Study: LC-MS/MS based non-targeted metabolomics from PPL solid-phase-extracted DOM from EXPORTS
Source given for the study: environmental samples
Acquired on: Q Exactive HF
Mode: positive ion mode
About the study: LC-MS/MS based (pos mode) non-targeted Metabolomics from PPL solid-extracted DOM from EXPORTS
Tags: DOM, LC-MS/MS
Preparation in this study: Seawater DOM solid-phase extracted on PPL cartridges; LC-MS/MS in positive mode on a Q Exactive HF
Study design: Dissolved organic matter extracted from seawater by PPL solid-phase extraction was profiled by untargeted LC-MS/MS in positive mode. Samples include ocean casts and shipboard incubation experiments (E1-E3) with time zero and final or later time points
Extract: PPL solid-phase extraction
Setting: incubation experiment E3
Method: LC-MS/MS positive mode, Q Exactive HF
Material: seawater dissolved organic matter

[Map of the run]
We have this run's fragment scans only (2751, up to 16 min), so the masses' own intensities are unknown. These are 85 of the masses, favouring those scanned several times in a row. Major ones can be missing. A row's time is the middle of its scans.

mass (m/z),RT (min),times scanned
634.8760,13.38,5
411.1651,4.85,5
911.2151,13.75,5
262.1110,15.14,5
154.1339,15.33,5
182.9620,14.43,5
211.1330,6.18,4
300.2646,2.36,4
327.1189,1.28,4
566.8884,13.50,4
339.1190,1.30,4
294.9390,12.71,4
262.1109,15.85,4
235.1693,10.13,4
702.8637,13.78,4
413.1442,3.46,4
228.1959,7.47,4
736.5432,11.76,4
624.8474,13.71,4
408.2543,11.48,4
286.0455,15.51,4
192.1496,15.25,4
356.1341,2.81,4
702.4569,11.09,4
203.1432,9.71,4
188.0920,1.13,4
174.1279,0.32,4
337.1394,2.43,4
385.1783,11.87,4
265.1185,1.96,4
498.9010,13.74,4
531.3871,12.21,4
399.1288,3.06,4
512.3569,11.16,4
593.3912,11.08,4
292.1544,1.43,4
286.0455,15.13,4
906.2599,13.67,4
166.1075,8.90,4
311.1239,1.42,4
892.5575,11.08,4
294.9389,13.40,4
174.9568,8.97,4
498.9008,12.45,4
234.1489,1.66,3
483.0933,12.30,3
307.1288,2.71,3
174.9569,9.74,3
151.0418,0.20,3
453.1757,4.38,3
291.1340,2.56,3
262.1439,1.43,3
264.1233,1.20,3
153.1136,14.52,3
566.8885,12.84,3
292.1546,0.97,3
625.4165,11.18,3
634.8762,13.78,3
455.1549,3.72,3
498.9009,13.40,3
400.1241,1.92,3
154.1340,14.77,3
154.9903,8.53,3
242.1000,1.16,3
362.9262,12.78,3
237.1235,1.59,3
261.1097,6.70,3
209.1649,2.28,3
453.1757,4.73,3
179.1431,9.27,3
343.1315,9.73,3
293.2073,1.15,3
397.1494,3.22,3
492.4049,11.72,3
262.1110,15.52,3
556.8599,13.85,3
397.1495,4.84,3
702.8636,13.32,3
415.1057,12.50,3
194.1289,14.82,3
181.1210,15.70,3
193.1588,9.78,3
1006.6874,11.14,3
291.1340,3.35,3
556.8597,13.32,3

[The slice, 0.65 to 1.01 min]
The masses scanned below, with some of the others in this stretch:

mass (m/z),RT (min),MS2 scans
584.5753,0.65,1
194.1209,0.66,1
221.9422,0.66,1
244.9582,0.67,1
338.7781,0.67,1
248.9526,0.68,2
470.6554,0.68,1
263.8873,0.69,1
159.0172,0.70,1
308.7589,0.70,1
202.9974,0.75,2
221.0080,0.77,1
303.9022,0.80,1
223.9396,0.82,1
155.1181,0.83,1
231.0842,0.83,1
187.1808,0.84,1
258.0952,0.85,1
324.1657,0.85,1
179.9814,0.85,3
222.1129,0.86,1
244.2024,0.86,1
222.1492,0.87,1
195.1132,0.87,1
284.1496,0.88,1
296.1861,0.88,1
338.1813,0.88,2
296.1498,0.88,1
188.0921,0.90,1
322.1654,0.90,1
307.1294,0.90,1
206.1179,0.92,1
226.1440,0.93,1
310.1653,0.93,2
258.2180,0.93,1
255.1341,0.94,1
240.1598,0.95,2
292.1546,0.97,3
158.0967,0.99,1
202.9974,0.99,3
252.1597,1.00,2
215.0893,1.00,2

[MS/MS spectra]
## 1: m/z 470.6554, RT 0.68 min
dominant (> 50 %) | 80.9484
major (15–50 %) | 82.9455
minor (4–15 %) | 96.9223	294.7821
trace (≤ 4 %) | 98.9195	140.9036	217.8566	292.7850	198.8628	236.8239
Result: Reads as inorganic or metal-containing ion. Estimated probability 0.80.

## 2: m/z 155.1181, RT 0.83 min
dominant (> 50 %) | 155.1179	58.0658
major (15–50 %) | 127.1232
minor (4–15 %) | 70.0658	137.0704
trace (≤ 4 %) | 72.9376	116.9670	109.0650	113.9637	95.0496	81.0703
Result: Composition C8H15N2O+; not identified further. Estimated probability 0.97.
Peak assignments:
58.0658: C3H8N+
70.0658: C4H8N+
127.1232: C7H15N2+
155.1179: precursor

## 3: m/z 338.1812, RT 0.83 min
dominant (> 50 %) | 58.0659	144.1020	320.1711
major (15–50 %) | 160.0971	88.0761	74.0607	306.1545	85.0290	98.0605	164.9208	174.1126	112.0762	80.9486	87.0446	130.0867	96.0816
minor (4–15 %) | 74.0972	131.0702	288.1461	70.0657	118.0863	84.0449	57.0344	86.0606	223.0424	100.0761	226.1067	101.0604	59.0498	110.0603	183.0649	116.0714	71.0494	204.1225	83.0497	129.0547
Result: Ion C14H28NO8+, likely [M+H]+ of C14H27NO8; structure open. Estimated probability 0.96. Likely class: Organooxygen compounds.
Peak assignments:
57.0344: C3H5O+
58.0659: C3H8N+
59.0498: C3H7O+
70.0657: C4H8N+
71.0494: C4H7O+
74.0607: C3H8NO+
74.0972: C4H12N+
83.0497: C5H7O+
84.0449: C4H6NO+
85.0290: C4H5O2+
86.0606: C4H8NO+
87.0446: C4H7O2+
88.0761: C4H10NO+
96.0816: C6H10N+
98.0605: C5H8NO+
100.0761: C5H10NO+
101.0604: C5H9O2+
110.0603: C6H8NO+
112.0762: C6H10NO+
116.0714: C5H10NO2+
118.0863: C5H12NO2+
129.0547: C6H9O3+
130.0867: C6H12NO2+
131.0702: C6H11O3+
144.1020: C7H14NO2+
160.0971: C7H14NO3+
174.1126: C8H16NO3+
183.0649: C9H11O4+
320.1711: C14H26NO7+

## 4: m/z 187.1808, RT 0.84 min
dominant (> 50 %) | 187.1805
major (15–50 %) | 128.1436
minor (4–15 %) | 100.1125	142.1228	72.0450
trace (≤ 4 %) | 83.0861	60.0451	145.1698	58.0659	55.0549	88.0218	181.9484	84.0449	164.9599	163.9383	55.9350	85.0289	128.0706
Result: Ion C10H23N2O+, likely [M+H]+ of C10H22N2O; structure open. Estimated probability 0.99. Likely class: Carboxylic acids and derivatives.
Ranked candidates for C10H22N2O [M+H]+:
N-[6-(ethylamino)hexyl]acetamide, CCNCCCCCCNC(C)=O (in silico) 0.12
none of these 0.88
Peak assignments:
55.0549: C4H7+
58.0659: C3H8N+
60.0451: C2H6NO+
72.0450: C3H6NO+
83.0861: C6H11+
84.0449: C4H6NO+
100.1125: C6H14N+
128.1436: C8H18N+
142.1228: C8H16NO+
145.1698: C8H21N2+
187.1805: precursor

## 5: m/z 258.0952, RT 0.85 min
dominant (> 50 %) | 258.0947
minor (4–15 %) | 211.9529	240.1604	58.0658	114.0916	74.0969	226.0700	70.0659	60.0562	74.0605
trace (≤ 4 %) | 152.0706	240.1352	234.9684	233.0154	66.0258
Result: Composition C9H17NNaO6+; not identified further. Another ion of the same compound would help confirm this.

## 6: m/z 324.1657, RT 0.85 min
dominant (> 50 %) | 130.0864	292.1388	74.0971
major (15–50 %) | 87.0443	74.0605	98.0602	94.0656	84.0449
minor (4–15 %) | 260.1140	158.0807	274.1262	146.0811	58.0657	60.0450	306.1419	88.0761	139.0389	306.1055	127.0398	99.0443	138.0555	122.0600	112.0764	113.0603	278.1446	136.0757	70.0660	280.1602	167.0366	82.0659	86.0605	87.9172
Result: Ion C13H26NO8+, likely [M+H]+ of C13H25NO8; structure open. A better scan would help confirm this. Estimated probability 0.88.
Peak assignments:
58.0657: C3H8N+
60.0450: C2H6NO+
70.0660: C4H8N+
74.0605: C3H8NO+
74.0971: C4H12N+
82.0659: C5H8N+
84.0449: C4H6NO+
86.0605: C4H8NO+
87.0443: C4H7O2+
88.0761: C4H10NO+
94.0656: C6H8N+
98.0602: C5H8NO+
99.0443: C5H7O2+
112.0764: C6H10NO+
113.0603: C6H9O2+
122.0600: C7H8NO+
127.0398: C6H7O3+
130.0864: C6H12NO2+
136.0757: C8H10NO+
138.0555: C7H8NO2+
139.0389: C7H7O3+
146.0811: C6H12NO3+
260.1140: C11H18NO6+

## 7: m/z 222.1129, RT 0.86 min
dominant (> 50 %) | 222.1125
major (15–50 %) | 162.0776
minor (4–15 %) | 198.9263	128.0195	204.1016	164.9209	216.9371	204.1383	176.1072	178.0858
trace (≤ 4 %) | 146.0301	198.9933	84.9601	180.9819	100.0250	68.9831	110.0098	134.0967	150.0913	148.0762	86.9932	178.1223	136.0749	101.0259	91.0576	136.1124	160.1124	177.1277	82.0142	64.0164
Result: Mass differences fit CH2O2 to 176.1072. By mass alone: 160.1124 C11H14N+, 150.0913 C9H12NO+, 136.1124 C9H14N+, 134.0967 C9H12N+. No confident formula. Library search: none.

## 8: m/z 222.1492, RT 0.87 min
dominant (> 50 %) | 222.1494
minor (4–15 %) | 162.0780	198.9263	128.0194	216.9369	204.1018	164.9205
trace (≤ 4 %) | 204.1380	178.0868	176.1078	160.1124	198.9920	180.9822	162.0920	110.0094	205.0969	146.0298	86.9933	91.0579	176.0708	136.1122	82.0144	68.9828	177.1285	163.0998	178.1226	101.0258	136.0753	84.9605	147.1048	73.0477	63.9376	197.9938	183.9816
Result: Tentative composition C13H20NO2+. May be an in-source fragment.

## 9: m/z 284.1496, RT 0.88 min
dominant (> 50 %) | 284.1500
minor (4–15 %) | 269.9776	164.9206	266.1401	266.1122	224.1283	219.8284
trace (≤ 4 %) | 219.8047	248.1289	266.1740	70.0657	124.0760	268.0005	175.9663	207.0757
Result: Tentative composition C14H22NO5+. A better scan would help confirm this.

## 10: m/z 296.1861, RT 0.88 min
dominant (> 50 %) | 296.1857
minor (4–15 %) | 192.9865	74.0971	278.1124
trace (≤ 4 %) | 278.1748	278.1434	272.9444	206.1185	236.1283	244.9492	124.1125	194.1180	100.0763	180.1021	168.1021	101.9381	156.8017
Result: By mass alone: 124.1125 C8H14N+, 100.0763 C5H10NO+, 74.0971 C4H12N+. No confident formula. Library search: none.

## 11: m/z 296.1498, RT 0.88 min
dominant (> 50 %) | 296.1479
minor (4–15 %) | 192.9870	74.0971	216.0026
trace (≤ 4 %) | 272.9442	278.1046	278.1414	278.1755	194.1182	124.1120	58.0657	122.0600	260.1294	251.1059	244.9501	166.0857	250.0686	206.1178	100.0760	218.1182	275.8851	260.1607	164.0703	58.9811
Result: Mass differences fit 2 H2O to 260.1294. By mass alone: 124.1120 C8H14N+, 122.0600 C7H8NO+, 100.0760 C5H10NO+, 74.0971 C4H12N+, 58.0657 C3H8N+. No confident formula. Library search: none.

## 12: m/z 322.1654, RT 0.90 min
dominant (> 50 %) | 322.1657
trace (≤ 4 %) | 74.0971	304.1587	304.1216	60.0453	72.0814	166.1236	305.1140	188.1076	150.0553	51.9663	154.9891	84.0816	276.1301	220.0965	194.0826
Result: Tentative composition C17H24NO5+. A better scan would help confirm this. Estimated probability 0.72.
Peak assignments:
60.0453: C2H6NO+
72.0814: C4H10N+
74.0971: C4H12N+
84.0816: C5H10N+
150.0553: C8H8NO2+
166.1236: C10H16NO+
188.1076: C12H14NO+
194.0826: C10H12NO3+
322.1657: precursor

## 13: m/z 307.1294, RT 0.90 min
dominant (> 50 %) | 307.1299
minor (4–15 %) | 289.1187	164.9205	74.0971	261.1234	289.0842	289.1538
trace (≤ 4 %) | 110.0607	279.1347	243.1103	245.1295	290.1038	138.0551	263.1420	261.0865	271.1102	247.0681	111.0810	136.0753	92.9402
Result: Tentative composition C15H19N2O5+. Estimated probability 0.53.
Peak assignments:
74.0971: C4H12N+
110.0607: C6H8NO+
111.0810: C7H11O+
136.0753: C8H10NO+
138.0551: C7H8NO2+
243.1103: C11H17NO5+•
245.1295: C14H17N2O2+
261.1234: C14H17N2O3+
279.1347: C14H19N2O4+
289.1187: C15H17N2O4+
290.1038: C15H16NO5+
307.1299: precursor

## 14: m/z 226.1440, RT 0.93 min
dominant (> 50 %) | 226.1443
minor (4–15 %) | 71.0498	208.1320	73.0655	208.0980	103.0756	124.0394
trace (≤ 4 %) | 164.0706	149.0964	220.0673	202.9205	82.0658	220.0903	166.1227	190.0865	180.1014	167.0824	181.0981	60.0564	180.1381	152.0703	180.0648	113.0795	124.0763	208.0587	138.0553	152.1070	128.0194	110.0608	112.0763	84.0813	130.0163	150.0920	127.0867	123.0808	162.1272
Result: Ion C12H20NO3+, likely [M+H]+ of C12H19NO3; structure open. Estimated probability 0.74.
Peak assignments:
71.0498: C4H7O+
73.0655: C4H9O+
82.0658: C5H8N+
84.0813: C5H10N+
103.0756: C5H11O2+
110.0608: C6H8NO+
112.0763: C6H10NO+
123.0808: C8H11O+
124.0394: C6H6NO2+
124.0763: C7H10NO+
138.0553: C7H8NO2+
149.0964: C10H13O+
150.0920: C9H12NO+
152.0703: C8H10NO2+
152.1070: C9H14NO+
164.0706: C9H10NO2+
166.1227: C10H16NO+
180.1381: C11H18NO+
226.1443: precursor

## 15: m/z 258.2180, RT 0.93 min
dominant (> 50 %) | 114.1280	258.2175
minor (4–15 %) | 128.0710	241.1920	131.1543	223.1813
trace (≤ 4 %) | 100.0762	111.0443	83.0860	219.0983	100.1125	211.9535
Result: Ion C13H28N3O2+, likely [M+H]+ of C13H27N3O2; structure open. A better scan would help confirm this. Estimated probability 0.82.
Peak assignments:
114.1280: C7H16N+
128.0710: C6H10NO2+
131.1543: C7H19N2+
223.1813: C13H23N2O+
241.1920: C13H25N2O2+
258.2175: precursor

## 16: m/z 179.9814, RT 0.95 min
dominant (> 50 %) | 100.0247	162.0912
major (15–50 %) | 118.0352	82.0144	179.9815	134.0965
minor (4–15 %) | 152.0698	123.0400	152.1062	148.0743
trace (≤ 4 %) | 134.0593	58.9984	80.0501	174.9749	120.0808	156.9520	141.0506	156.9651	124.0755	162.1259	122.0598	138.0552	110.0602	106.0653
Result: Mass differences fit SO3 to 100.0247. No confident formula. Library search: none.

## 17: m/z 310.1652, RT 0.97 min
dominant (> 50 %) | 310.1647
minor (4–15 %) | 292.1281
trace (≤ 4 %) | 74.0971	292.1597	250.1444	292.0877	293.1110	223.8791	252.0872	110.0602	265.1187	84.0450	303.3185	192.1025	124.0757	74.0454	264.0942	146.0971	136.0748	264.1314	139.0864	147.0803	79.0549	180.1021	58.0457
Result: Tentative composition C16H24NO5+. A better scan would help confirm this.

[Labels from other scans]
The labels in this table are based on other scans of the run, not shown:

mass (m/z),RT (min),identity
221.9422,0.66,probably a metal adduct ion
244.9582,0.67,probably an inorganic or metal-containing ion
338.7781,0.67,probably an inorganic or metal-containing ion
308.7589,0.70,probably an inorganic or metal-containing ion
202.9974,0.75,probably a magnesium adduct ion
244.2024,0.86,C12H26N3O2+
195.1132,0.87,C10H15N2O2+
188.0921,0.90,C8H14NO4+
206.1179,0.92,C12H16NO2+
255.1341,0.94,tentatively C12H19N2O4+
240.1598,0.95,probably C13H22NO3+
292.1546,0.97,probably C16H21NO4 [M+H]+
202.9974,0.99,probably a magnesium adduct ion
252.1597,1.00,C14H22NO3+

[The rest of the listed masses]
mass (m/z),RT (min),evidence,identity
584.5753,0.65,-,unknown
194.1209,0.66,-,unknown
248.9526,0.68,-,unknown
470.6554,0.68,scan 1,probably an inorganic or metal-containing ion
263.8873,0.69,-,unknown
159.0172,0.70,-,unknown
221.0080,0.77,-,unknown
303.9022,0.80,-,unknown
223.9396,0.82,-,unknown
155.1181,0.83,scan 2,C8H15N2O+
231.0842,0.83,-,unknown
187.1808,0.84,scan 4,probably C10H22N2O [M+H]+
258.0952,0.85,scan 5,probably C9H17NNaO6+
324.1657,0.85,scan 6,probably C13H25NO8 [M+H]+
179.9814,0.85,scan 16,unknown
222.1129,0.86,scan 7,unknown
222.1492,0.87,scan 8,tentatively C13H20NO2+
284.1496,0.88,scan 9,tentatively C14H22NO5+
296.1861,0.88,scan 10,unknown
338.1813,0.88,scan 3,probably C14H27NO8 [M+H]+
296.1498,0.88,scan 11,unknown
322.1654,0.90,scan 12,tentatively C17H24NO5+
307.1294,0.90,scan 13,tentatively C15H19N2O5+
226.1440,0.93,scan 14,probably C12H19NO3 [M+H]+
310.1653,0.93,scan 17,tentatively C16H24NO5+
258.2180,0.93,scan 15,probably C13H27N3O2 [M+H]+
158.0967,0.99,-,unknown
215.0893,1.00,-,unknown